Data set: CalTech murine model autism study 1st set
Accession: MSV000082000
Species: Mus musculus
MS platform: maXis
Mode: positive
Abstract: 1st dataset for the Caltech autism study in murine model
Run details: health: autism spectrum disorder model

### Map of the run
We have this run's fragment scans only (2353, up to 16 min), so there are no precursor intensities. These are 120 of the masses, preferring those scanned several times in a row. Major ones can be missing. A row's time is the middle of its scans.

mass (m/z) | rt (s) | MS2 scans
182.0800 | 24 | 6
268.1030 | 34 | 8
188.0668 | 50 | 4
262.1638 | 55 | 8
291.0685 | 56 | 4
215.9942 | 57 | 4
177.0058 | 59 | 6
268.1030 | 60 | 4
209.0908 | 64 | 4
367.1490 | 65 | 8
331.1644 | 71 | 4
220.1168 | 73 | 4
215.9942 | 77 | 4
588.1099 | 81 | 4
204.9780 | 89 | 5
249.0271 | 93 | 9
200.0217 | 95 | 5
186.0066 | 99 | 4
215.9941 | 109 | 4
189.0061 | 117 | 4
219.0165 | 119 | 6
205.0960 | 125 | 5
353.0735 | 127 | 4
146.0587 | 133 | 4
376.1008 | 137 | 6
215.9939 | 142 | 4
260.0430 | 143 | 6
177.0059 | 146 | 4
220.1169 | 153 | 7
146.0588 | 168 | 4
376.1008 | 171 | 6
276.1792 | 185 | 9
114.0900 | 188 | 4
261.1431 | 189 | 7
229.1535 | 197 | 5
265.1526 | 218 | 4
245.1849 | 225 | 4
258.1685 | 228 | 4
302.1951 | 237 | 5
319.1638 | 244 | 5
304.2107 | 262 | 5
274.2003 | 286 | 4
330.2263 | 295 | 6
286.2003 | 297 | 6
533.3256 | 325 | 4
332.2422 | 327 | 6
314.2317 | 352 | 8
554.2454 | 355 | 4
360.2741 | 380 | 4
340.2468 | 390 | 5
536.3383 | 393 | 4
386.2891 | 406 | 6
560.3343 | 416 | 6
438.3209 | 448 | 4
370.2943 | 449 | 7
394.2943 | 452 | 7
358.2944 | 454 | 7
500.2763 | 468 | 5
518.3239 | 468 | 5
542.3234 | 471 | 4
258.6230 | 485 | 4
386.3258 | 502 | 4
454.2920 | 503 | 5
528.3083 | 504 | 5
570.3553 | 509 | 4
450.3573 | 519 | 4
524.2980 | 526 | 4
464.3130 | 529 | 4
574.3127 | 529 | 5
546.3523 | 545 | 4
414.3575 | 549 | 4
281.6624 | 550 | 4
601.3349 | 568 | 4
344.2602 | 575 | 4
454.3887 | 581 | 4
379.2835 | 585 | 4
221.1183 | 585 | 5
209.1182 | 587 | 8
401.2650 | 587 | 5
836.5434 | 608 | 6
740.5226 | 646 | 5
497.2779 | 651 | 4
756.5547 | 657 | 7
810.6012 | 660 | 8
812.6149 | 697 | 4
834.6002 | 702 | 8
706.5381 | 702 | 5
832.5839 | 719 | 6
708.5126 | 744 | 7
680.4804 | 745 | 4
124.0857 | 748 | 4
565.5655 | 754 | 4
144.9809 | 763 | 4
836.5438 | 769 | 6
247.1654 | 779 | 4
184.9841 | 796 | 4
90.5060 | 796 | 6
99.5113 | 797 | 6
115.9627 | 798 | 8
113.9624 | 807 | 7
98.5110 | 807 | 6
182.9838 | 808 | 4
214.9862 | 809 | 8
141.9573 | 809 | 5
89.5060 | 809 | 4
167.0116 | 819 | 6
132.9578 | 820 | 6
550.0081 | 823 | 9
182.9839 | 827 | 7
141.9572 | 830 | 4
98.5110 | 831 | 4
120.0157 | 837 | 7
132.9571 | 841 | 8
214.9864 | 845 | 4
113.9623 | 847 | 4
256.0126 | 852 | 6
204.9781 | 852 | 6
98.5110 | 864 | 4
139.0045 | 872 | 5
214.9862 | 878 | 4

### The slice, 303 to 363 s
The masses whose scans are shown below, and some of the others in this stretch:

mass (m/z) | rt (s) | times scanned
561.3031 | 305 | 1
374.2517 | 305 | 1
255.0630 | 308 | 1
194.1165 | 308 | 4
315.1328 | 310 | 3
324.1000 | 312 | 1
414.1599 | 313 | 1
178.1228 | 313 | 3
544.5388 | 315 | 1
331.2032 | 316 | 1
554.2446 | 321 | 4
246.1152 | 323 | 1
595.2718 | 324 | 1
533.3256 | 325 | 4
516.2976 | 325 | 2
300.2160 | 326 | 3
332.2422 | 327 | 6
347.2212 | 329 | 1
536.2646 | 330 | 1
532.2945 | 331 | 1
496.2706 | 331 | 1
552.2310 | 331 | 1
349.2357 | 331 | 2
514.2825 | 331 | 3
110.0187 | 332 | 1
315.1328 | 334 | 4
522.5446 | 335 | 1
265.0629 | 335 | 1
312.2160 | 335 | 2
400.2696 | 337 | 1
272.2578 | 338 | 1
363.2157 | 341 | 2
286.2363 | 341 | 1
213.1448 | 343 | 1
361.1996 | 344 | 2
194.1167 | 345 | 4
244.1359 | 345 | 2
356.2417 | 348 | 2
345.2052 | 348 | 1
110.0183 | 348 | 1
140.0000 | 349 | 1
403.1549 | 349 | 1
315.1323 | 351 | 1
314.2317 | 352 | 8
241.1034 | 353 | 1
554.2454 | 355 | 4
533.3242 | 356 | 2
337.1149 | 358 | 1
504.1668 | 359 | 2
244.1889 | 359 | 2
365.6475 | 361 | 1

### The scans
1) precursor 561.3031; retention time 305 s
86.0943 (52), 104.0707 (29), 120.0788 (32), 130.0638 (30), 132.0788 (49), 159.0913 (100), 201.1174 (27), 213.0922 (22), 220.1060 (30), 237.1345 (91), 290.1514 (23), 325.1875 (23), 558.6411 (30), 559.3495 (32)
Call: By mass alone: 130.0638 C9H8N+.

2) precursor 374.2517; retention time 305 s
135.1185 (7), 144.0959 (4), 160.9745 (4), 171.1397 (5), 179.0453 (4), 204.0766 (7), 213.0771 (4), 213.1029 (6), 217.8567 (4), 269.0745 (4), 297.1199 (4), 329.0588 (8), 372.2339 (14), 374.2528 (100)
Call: Unassigned.

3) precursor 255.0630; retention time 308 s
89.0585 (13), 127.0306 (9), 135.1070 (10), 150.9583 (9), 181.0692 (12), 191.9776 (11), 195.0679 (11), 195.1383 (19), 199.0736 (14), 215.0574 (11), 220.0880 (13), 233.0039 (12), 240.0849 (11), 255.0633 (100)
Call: Tentative composition C7H15N2O6S+. The call may need more than this one scan.

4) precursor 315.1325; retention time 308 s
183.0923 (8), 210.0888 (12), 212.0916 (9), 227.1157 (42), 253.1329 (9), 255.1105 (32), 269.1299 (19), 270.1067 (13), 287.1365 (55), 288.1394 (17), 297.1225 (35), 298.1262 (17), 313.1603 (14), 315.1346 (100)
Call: Mass differences fit CO to 287.1365, C2H4O2 to 255.1105. Tentative formulas, best first: C17H19N2O4+, score 0.93. If right, neutral C17H18N2O4, [M+H]+. Under C17H19N2O4+: fragment formulas: 297.1225 C17H17N2O3+, 287.1365 C16H19N2O3+, 255.1105 C15H15N2O2+, 253.1329 C16H17N2O+, 227.1157 C14H15N2O+, 210.0888 C14H12NO+.

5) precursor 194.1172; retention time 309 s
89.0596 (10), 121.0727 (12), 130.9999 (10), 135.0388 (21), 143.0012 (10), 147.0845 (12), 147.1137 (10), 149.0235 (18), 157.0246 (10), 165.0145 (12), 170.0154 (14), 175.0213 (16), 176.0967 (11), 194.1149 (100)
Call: Tentative composition C11H16NO2+. A better scan would help confirm this. Some main peaks are unassigned, so the spectrum may be mixed.

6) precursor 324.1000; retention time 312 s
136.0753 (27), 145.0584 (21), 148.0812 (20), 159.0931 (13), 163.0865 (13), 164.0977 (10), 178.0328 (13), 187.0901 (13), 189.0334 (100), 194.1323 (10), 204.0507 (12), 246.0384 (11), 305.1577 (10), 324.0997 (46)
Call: Tentative composition C14H18N3O4S+.
Peaks: 136.0753 C8H10NO+ loss of C6H8N2O3S | 189.0334 C9H7N3S+• | 204.0507 C10H8N2O3+• | 324.0997 C14H18N3O4S+ (precursor)

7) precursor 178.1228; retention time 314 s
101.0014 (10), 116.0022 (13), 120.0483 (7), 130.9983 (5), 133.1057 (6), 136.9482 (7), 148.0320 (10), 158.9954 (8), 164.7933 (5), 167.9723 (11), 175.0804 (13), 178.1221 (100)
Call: Tentative composition C11H16NO+. A better scan would help confirm this.

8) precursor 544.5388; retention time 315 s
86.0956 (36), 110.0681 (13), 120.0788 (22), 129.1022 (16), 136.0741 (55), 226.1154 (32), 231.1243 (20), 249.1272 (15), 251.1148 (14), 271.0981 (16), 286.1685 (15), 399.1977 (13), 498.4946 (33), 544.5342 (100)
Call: Mass differences fit C2H6O to 498.4946. By mass alone: 86.0956 C5H12N+.

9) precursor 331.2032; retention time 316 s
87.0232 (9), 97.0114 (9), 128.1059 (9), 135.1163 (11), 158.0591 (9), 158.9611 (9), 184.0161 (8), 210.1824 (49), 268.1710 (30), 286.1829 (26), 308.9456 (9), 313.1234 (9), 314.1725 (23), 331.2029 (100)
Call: Composition C16H31N2O3S+; not identified further. A better scan would help confirm this.

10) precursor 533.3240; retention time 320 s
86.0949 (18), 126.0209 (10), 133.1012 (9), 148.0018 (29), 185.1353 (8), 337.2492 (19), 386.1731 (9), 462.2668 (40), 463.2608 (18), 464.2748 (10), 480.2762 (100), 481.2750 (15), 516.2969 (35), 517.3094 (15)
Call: [M+NH4]+ of C26H45NO7S; probably Taurocholic acid, CC(CCC(=O)NCCS(=O)(=O)O)C1CCC2C3C(O)CC4CC(O)CCC4(C)C3CC(O)C12C or a near isomer. Likely class: Steroids and steroid derivatives.
Peaks: 86.0949 C5H12N+ | 126.0209 C2H8NO3S+ | 133.1012 C10H13+ | 185.1353 C11H21S+ | 463.2608 C25H39N2O4S+ | 480.2762 C26H42NO5S+ loss of 2 H2O + NH3 | 516.2969 C26H46NO7S+ loss of NH3

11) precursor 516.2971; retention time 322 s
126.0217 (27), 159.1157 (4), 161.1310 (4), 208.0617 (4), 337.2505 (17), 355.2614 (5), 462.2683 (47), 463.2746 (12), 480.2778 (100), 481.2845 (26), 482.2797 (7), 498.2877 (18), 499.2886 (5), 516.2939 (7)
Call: Appears at about the same time as scan 10, and the two masses fit one molecule, C26H45NO7S, as [M+NH4]+ there and [M+H]+ here. That would make the ion C26H46NO7S+.

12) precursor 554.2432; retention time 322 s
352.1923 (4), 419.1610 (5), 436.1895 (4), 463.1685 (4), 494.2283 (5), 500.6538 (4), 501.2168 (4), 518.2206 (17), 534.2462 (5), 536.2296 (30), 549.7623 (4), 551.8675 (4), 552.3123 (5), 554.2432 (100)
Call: Mass differences fit H2O to 536.2296, 2 H2O to 518.2206. Tentative formulas, best first: C34H37NO4P+, score 0.10.

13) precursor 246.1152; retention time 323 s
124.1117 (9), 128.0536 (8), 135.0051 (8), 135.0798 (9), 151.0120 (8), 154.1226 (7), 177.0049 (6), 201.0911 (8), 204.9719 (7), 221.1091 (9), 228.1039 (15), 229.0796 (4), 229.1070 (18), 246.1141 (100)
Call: Mass differences fit H2O to 228.1039. By mass alone: 124.1117 C8H14N+.

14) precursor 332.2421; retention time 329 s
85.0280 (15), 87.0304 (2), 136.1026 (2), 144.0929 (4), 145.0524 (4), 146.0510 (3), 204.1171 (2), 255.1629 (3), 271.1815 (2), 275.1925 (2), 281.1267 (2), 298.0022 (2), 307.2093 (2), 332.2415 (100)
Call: Tentative composition C17H34NO5+.

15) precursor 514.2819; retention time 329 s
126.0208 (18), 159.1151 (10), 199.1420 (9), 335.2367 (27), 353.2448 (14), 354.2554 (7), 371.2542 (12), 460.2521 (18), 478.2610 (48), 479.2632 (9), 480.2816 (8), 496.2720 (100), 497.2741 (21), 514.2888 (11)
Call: Likely formula C26H43NO7S ([M+H]+, ion C26H44NO7S+).

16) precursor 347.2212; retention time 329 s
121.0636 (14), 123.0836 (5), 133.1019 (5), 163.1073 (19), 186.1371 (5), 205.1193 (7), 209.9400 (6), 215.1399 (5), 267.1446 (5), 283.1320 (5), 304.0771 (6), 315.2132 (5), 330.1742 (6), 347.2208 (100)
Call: Tentative composition C21H31O4+.

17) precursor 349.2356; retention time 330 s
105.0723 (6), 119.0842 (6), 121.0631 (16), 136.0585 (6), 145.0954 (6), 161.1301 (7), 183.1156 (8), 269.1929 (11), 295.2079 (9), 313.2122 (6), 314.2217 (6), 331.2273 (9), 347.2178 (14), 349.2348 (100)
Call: Composition C21H33O4+; not identified further.

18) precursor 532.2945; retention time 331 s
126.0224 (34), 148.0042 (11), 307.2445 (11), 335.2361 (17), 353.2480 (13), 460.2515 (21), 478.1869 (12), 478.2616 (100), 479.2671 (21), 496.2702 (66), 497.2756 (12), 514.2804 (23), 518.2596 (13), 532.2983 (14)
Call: Tentative composition C26H46NO8S+. A better scan would help confirm this.

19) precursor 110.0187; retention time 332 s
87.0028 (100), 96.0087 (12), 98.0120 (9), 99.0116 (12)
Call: Reads as inorganic or metal-containing ion.

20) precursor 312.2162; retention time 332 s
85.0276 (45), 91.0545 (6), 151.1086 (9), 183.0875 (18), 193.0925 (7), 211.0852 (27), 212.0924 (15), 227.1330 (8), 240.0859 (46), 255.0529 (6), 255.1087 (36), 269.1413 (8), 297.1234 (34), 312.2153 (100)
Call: Tentative composition C17H30NO4+.

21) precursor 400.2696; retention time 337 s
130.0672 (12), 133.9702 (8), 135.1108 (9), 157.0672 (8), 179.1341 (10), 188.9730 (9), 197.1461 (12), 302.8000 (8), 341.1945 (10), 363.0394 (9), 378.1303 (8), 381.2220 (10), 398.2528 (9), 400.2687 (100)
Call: [M+H]+ of CAR 14:2;O2, C21H37NO6 (rule-based lipid annotation).
Peaks: 133.9702 C2NO6+ | 341.1945 C18H29O6+ loss of C3H9N | 400.2687 C21H38NO6+ (precursor)

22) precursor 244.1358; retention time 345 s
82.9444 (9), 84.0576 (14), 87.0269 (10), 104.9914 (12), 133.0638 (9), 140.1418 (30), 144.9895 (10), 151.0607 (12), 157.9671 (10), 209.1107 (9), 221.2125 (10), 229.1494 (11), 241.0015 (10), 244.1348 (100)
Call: Tentative composition C12H22NO2S+.

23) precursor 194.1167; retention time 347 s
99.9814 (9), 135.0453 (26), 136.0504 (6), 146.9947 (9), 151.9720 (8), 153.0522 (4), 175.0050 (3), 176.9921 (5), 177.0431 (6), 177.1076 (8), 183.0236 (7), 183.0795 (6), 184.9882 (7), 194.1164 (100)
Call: Tentative composition C11H16NO2+.

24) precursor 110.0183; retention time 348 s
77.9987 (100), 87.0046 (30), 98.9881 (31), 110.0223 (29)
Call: Reads as inorganic or metal-containing ion. A better scan would help confirm this.

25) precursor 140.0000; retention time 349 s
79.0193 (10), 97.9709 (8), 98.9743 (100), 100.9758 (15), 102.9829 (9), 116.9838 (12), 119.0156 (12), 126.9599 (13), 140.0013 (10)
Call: Reads as inorganic or metal-containing ion.

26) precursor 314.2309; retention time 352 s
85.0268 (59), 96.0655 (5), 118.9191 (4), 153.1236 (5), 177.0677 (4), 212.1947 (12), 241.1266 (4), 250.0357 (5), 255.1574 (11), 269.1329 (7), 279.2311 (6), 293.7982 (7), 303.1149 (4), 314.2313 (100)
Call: Composition C17H32NO4+; not identified further.

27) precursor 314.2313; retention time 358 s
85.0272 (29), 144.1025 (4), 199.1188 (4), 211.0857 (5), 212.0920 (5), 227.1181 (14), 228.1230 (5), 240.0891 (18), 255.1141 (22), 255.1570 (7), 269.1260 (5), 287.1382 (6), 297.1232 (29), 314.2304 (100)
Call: Tentative composition C17H32NO4+.

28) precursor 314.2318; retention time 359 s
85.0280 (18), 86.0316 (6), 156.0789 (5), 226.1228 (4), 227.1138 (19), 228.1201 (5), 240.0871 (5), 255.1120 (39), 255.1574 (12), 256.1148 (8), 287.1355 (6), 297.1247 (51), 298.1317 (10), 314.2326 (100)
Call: Mass differences fit C3H9N to 255.1574. By mass alone: 85.0280 C4H5O2+.

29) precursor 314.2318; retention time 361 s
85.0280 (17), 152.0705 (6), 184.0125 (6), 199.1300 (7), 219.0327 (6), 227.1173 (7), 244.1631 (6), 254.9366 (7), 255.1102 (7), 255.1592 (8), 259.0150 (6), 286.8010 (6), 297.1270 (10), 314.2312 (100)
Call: Tentative composition C17H32NO4+.

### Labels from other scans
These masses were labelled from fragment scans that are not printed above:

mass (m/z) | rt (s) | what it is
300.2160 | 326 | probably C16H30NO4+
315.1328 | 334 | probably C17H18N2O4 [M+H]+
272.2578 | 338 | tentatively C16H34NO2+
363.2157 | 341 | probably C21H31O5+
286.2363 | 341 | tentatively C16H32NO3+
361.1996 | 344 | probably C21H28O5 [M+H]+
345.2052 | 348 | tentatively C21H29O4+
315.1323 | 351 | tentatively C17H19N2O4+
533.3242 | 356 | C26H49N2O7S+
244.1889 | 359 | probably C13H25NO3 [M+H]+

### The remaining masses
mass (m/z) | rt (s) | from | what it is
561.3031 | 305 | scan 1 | not assigned
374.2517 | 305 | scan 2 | not assigned
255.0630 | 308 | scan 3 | tentatively C7H15N2O6S+
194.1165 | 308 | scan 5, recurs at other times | tentatively C11H16NO2+ (the spectrum may be mixed) (perhaps background, or a peak's tail)
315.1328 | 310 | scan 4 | not assigned
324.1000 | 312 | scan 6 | tentatively C14H18N3O4S+
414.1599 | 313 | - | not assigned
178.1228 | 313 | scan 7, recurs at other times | tentatively C11H16NO+ (perhaps background, or a peak's tail)
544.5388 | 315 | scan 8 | not assigned
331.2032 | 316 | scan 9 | probably C16H31N2O3S+
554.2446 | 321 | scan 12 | not assigned
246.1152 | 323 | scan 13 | not assigned
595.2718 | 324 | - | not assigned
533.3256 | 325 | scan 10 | likely Taurocholic acid or an isomer, C26H45NO7S [M+NH4]+
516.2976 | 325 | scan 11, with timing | probably [M+H]+ of the molecule that gives 533.3256 (likely Taurocholic acid or an isomer)
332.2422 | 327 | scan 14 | tentatively C17H34NO5+
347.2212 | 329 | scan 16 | tentatively C21H31O4+
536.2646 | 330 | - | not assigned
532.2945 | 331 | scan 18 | tentatively C26H46NO8S+
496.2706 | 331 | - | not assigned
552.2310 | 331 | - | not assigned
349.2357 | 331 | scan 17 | probably C21H33O4+
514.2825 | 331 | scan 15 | probably C26H43NO7S [M+H]+
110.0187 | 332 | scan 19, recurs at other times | probably an inorganic or metal-containing ion (perhaps background, or a peak's tail)
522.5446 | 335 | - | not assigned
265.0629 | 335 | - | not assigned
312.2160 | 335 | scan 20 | tentatively C17H30NO4+
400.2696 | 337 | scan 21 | CAR 14:2;O2, C21H37NO6 [M+H]+
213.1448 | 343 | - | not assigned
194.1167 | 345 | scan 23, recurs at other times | tentatively C11H16NO2+ (perhaps background, or a peak's tail)
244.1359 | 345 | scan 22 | tentatively C12H22NO2S+
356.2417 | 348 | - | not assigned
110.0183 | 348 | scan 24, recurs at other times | probably an inorganic or metal-containing ion (perhaps background, or a peak's tail)
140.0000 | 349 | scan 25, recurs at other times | probably an inorganic or metal-containing ion (perhaps background, or a peak's tail)
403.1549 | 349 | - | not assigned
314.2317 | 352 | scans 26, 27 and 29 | probably C17H32NO4+
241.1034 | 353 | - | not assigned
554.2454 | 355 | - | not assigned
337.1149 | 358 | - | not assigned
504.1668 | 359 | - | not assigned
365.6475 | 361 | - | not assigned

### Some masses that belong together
- At 325 s, 2 masses probably come from one molecule, likely Taurocholic acid or an isomer (C26H45NO7S): 533.3256 [M+NH4]+ and 516.2976 [M+H]+.